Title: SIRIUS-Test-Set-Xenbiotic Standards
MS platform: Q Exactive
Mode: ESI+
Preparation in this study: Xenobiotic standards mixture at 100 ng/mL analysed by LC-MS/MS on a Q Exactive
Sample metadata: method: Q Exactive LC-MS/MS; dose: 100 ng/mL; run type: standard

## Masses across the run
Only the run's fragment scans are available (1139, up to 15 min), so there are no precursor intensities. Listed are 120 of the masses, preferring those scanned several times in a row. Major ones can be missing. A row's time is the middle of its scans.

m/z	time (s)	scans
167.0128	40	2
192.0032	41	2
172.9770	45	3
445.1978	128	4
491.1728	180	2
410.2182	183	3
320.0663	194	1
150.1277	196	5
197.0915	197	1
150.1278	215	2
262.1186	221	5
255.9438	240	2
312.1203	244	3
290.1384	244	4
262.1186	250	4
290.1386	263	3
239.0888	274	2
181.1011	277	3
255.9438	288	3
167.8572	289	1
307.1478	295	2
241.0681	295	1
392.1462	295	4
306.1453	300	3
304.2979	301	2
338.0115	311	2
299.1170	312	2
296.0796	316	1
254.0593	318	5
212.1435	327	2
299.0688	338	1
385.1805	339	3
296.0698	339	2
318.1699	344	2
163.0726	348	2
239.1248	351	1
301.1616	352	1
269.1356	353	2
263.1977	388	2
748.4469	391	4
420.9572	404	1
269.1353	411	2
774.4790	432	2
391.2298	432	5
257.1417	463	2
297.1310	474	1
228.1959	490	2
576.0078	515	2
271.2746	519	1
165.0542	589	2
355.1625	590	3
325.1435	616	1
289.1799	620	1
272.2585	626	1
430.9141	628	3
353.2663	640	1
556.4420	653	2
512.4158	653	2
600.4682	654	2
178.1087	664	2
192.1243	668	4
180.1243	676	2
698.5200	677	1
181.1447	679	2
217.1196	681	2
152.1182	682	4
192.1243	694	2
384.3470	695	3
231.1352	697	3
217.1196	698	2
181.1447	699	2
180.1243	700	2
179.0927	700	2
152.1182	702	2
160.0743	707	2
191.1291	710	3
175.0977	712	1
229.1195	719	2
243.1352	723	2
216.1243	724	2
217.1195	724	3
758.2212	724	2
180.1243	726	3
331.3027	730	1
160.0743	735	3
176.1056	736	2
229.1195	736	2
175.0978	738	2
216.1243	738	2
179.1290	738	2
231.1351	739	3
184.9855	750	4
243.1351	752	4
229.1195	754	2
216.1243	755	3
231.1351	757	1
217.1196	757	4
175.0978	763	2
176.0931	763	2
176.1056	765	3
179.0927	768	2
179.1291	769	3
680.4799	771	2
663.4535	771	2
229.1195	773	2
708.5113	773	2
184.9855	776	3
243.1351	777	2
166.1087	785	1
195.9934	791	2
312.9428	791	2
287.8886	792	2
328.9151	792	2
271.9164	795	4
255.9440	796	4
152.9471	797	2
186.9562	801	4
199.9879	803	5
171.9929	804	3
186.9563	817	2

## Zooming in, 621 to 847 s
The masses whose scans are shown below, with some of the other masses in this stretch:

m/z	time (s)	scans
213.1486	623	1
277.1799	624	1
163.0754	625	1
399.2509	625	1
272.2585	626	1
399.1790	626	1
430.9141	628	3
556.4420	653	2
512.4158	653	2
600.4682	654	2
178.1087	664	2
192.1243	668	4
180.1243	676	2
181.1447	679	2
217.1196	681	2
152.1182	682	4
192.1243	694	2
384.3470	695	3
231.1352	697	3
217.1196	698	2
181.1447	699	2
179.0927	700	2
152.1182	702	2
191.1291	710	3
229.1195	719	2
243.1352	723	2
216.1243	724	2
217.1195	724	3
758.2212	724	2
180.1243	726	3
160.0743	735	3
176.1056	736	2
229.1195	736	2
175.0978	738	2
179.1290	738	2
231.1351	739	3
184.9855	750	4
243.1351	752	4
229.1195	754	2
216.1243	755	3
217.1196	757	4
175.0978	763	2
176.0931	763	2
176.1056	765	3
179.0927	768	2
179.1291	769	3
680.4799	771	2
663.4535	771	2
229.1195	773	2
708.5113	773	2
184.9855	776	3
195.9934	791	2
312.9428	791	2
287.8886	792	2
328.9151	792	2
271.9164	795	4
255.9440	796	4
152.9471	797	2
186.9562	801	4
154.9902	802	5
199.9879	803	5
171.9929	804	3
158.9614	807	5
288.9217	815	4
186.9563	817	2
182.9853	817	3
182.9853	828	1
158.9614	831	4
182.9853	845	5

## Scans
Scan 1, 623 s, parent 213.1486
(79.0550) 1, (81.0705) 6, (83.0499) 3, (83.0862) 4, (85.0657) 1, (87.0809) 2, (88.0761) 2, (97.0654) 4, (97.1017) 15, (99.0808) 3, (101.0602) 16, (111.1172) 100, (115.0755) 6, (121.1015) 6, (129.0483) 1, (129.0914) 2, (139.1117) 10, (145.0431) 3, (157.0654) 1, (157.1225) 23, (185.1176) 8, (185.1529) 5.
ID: Ion formula C12H21O3+; adduct and structure open. Confidence 1.00.
Peak assignments: 185.1176: C10H17O3+ (C2H4 lost); 157.1225: C9H17O2+ (C3H4O lost); 139.1117: C9H15O+ (C3H6O2 lost); 121.1015: C9H13+ (C3H8O3 lost); 115.0755: C6H11O2+ (C6H10O lost); 111.1172: C8H15+; 101.0602: C5H9O2+; 97.1017: C7H13+; 83.0862: C6H11+; 81.0705: C6H9+

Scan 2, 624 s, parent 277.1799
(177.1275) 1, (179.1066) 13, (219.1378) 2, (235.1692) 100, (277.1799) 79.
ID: C17H25O3+; most likely C17H24O3 as [M+H]+. No structure assigned. Confidence 0.74.
Ranked candidates for C17H24O3 [M+H]+: (3,6-ditert-butyl-2-formylphenyl) acetate, CC(=O)Oc1c(C(C)(C)C)ccc(C(C)(C)C)c1C=O 0.09; (2,6-ditert-butyl-4-formylphenyl) acetate, CC(=O)Oc1c(C(C)(C)C)cc(C=O)cc1C(C)(C)C 0.04; CC(=O)OC=C1C=C(C(C)(C)C)C(=O)C(C(C)(C)C)=C1 0.03; not listed 0.84
Peak assignments: 277.1799: precursor; 235.1692: C15H23O2+ (C2H2O lost); 179.1066: C11H15O2+ (C6H10O lost)

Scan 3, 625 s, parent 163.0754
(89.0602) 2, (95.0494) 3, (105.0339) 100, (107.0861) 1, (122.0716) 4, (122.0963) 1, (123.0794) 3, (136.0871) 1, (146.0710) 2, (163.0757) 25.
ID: Ion formula C10H11O2+; adduct and structure open. Confidence 1.00.
Ranked candidates for C10H10O2 [M+H]+: Benzoylacetone, CC(=O)CC(=O)c1ccccc1 0.48; Allyl benzoate, C=CCOC(=O)c1ccccc1 0.10; not listed 0.42
Peak assignments: 163.0757: precursor; 105.0339: C7H5O+ (C3H6O lost)

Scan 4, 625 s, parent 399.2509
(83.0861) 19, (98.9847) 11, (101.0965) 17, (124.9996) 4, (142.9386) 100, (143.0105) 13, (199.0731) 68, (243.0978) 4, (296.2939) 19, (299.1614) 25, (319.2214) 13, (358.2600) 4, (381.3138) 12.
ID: Ion formula C18H40O7P+; adduct and structure open. Confidence 0.92. Class: Organic phosphoric acids and derivatives.
Peak assignments: 299.1614: C12H28O6P+; 199.0731: C6H16O5P+; 143.0105: C2H8O5P+; 124.9996: C2H6O4P+; 101.0965: C6H13O+; 98.9847: H4O4P+; 83.0861: C6H11+

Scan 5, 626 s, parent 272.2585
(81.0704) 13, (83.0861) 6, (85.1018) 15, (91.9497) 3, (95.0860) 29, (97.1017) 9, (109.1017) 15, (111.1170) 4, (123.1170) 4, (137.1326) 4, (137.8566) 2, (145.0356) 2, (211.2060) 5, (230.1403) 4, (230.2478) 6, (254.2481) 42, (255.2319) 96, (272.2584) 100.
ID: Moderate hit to Myristoyl Ethanolamide, CCCCCCCCCCCCCC(=O)NCCO; C16H33NO2 as [M+H]+. The formula is firmer than the structure. Chain, branch and double-bond positions are not determined.
Peak assignments: 272.2584: precursor; 255.2319: C16H31O2+ (NH3 lost); 254.2481: C16H32NO+ (H2O lost); 211.2060: C14H27O+ (C2H7NO lost); 123.1170: C9H15+; 111.1170: C8H15+; 109.1017: C8H13+; 97.1017: C7H13+; 95.0860: C7H11+; 85.1018: C6H13+; 83.0861: C6H11+; 81.0704: C6H9+

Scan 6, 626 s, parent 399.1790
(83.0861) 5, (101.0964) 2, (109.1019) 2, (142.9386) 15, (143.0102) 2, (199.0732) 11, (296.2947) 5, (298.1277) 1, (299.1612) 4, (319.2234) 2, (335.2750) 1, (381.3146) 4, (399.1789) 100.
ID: Ion formula probably C21H28NaO6+.

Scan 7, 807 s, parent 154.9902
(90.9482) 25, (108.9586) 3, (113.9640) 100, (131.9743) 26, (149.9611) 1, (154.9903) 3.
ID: Reads as inorganic or metal-containing ion. Confidence 0.65.

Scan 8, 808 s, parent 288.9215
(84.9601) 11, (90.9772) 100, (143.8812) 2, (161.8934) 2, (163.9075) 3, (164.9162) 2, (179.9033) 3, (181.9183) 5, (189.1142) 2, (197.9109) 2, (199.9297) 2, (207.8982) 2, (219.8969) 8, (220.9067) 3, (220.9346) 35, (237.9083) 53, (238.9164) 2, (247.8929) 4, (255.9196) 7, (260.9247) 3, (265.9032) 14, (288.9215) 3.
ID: Reads as inorganic or metal-containing ion. Confidence 0.80.

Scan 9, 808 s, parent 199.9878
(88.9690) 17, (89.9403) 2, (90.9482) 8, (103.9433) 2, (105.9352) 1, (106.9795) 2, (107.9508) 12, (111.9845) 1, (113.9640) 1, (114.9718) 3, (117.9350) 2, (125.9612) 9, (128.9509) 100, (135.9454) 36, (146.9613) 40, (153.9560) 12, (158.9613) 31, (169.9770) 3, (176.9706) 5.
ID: Reads as inorganic or metal-containing ion. Confidence 0.80.

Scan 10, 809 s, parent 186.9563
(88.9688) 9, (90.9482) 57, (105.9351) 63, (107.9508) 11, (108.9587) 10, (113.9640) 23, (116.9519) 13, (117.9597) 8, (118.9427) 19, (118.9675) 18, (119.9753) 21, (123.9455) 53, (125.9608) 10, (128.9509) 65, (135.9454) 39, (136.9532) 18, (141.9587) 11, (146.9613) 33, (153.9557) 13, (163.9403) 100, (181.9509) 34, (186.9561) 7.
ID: Reads as inorganic or metal-containing ion. Confidence 0.80.

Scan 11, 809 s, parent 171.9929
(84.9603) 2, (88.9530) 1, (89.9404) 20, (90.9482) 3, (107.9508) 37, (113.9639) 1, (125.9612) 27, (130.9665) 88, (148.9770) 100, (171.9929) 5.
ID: Reads as inorganic or metal-containing ion. Confidence 0.80.

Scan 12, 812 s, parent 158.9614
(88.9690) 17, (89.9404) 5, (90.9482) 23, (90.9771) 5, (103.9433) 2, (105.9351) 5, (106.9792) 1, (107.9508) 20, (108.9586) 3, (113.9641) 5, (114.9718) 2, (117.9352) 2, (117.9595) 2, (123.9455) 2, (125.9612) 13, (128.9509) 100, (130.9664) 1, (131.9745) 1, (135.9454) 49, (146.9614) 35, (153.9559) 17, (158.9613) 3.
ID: Reads as salt cluster ion. Confidence 0.80.

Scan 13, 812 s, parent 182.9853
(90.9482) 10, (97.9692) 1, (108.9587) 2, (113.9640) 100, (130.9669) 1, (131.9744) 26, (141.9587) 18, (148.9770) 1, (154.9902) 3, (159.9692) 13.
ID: Reads as inorganic or metal-containing ion. Confidence 0.80.

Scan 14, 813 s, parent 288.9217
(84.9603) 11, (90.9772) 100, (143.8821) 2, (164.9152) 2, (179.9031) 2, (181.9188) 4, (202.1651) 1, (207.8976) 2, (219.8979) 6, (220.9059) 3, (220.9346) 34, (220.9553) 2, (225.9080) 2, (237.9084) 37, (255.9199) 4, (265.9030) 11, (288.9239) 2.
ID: Reads as inorganic or metal-containing ion. Confidence 0.80.

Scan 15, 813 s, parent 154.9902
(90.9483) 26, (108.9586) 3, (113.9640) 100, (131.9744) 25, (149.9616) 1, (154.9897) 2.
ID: Reads as inorganic or metal-containing ion. Confidence 0.65.

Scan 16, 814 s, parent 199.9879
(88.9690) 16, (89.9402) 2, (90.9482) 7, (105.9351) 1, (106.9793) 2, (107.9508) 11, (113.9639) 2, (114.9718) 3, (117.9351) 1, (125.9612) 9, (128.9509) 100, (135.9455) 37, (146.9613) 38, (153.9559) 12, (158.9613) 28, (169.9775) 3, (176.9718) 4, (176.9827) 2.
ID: Reads as inorganic or metal-containing ion. Confidence 0.80.

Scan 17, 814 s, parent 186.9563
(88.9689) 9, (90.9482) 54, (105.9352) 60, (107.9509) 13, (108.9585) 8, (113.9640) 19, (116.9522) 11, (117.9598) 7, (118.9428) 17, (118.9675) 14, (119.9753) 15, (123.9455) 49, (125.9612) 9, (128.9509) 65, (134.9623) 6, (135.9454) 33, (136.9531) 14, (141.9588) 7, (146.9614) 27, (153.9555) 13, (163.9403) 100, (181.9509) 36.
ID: Reads as inorganic or metal-containing ion. Confidence 0.80.

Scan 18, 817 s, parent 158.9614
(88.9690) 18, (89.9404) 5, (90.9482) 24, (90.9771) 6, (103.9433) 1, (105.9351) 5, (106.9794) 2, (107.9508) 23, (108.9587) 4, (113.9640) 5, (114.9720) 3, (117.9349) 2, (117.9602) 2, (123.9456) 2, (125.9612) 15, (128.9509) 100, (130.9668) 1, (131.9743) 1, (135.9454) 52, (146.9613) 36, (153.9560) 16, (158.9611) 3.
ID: Reads as salt cluster ion. Confidence 0.80.

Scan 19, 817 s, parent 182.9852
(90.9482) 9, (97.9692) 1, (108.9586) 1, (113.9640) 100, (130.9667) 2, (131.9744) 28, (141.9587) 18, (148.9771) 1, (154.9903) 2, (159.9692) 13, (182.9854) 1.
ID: Reads as inorganic or metal-containing ion. Confidence 0.80.

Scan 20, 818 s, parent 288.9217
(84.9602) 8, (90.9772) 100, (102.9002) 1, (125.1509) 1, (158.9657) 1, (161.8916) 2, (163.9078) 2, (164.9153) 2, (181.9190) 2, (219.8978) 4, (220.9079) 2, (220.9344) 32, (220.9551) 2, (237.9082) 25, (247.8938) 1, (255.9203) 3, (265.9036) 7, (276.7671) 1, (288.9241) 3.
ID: Reads as inorganic or metal-containing ion. Confidence 0.80.

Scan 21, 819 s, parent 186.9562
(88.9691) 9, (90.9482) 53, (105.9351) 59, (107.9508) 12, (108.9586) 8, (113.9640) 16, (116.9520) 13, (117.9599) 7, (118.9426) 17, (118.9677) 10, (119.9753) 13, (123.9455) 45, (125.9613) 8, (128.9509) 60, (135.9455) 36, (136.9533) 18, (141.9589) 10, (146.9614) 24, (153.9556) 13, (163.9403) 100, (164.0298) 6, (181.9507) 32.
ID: Reads as inorganic or metal-containing ion. Confidence 0.80.

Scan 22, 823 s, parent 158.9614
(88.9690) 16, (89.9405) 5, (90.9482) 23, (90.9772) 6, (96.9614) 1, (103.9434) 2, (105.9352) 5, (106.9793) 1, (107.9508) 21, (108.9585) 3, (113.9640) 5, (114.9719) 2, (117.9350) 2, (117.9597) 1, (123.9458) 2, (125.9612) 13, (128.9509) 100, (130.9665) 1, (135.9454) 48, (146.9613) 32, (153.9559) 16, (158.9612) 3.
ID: Reads as salt cluster ion. Confidence 0.80.

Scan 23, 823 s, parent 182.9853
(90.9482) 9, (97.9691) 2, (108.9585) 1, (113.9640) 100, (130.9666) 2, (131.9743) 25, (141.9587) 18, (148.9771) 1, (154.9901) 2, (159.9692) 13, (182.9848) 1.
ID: Reads as inorganic or metal-containing ion. Confidence 0.80.

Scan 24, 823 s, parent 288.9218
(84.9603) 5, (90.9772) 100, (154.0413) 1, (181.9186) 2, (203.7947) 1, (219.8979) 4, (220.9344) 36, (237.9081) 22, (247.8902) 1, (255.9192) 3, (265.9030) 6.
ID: Reads as inorganic or metal-containing ion. Confidence 0.80.

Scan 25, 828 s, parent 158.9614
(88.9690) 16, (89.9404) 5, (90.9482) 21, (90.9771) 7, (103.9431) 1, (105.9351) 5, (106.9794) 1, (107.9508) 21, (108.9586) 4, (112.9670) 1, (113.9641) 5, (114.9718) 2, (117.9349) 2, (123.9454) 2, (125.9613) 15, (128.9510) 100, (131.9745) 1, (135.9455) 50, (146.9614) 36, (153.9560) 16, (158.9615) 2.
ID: Reads as salt cluster ion. Confidence 0.80.

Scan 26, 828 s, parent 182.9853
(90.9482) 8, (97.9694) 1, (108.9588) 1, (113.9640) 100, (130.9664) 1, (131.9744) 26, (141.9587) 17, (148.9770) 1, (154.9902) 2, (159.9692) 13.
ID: Reads as inorganic or metal-containing ion. Confidence 0.80.

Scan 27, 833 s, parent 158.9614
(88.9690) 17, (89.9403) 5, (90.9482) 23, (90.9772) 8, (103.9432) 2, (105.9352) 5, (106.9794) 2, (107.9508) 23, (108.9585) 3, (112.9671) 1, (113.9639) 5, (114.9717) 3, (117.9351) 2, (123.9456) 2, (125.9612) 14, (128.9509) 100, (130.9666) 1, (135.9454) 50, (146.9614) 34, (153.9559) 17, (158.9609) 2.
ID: Reads as salt cluster ion. Confidence 0.80.

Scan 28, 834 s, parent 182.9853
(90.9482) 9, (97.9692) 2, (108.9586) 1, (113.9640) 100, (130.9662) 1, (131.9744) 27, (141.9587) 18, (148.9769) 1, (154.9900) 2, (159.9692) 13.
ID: Reads as inorganic or metal-containing ion. Confidence 0.80.

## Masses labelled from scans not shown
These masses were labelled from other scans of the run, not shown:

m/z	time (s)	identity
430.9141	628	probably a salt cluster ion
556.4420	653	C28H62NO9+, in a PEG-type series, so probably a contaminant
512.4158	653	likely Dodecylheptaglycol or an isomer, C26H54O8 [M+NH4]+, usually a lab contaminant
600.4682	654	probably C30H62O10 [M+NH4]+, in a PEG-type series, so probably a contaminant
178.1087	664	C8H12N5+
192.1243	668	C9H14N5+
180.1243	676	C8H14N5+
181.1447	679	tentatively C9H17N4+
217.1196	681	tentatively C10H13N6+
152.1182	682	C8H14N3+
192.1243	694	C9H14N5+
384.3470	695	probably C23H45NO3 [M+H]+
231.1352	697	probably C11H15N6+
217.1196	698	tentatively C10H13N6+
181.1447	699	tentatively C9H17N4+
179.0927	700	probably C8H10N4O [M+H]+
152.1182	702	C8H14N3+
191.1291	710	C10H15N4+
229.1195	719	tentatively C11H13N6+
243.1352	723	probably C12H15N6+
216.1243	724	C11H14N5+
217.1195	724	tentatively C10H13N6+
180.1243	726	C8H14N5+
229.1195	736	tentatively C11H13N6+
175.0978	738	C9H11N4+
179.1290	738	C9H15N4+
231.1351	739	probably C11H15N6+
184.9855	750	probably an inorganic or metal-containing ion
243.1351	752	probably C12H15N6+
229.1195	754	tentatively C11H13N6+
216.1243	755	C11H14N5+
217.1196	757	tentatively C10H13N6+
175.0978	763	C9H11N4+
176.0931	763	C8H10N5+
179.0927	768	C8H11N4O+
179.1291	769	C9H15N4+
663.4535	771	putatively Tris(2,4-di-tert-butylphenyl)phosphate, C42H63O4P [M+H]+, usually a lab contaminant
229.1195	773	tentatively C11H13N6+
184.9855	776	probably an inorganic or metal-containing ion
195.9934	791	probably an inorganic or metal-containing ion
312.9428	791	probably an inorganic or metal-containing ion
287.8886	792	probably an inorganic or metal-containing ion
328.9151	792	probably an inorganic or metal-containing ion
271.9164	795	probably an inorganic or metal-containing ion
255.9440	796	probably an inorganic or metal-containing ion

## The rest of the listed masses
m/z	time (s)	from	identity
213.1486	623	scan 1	C12H21O3+
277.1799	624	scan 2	probably C17H24O3 [M+H]+
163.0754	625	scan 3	C10H11O2+
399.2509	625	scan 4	C18H40O7P+
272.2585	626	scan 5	tentatively Myristoyl Ethanolamide or an isomer, C16H33NO2 [M+H]+
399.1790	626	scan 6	tentatively C21H28NaO6+
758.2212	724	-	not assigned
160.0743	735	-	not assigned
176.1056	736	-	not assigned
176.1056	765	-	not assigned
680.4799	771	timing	probably [M+NH4]+ of the molecule that gives 663.4535 (putatively Tris(2,4-di-tert-butylphenyl)phosphate), usually a lab contaminant
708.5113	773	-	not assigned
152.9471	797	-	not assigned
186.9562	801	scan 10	probably an inorganic or metal-containing ion
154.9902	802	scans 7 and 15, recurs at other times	probably an inorganic or metal-containing ion (perhaps background, or a peak's tail)
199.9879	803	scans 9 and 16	probably an inorganic or metal-containing ion
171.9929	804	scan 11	probably an inorganic or metal-containing ion
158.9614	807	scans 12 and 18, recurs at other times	probably a salt cluster ion (perhaps background, or a peak's tail)
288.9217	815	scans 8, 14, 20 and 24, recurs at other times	probably an inorganic or metal-containing ion (perhaps background, or a peak's tail)
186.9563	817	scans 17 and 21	probably an inorganic or metal-containing ion
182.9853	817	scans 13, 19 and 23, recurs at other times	probably an inorganic or metal-containing ion (perhaps background, or a peak's tail)
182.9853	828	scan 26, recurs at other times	probably an inorganic or metal-containing ion (perhaps background, or a peak's tail)
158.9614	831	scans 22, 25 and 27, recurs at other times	probably a salt cluster ion (perhaps background, or a peak's tail)
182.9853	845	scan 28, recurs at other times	probably an inorganic or metal-containing ion (perhaps background, or a peak's tail)

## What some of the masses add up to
- At 771 s, 2 masses probably come from one molecule, putatively Tris(2,4-di-tert-butylphenyl)phosphate (C42H63O4P), usually a lab contaminant: 663.4535 [M+H]+ and 680.4799 [M+NH4]+.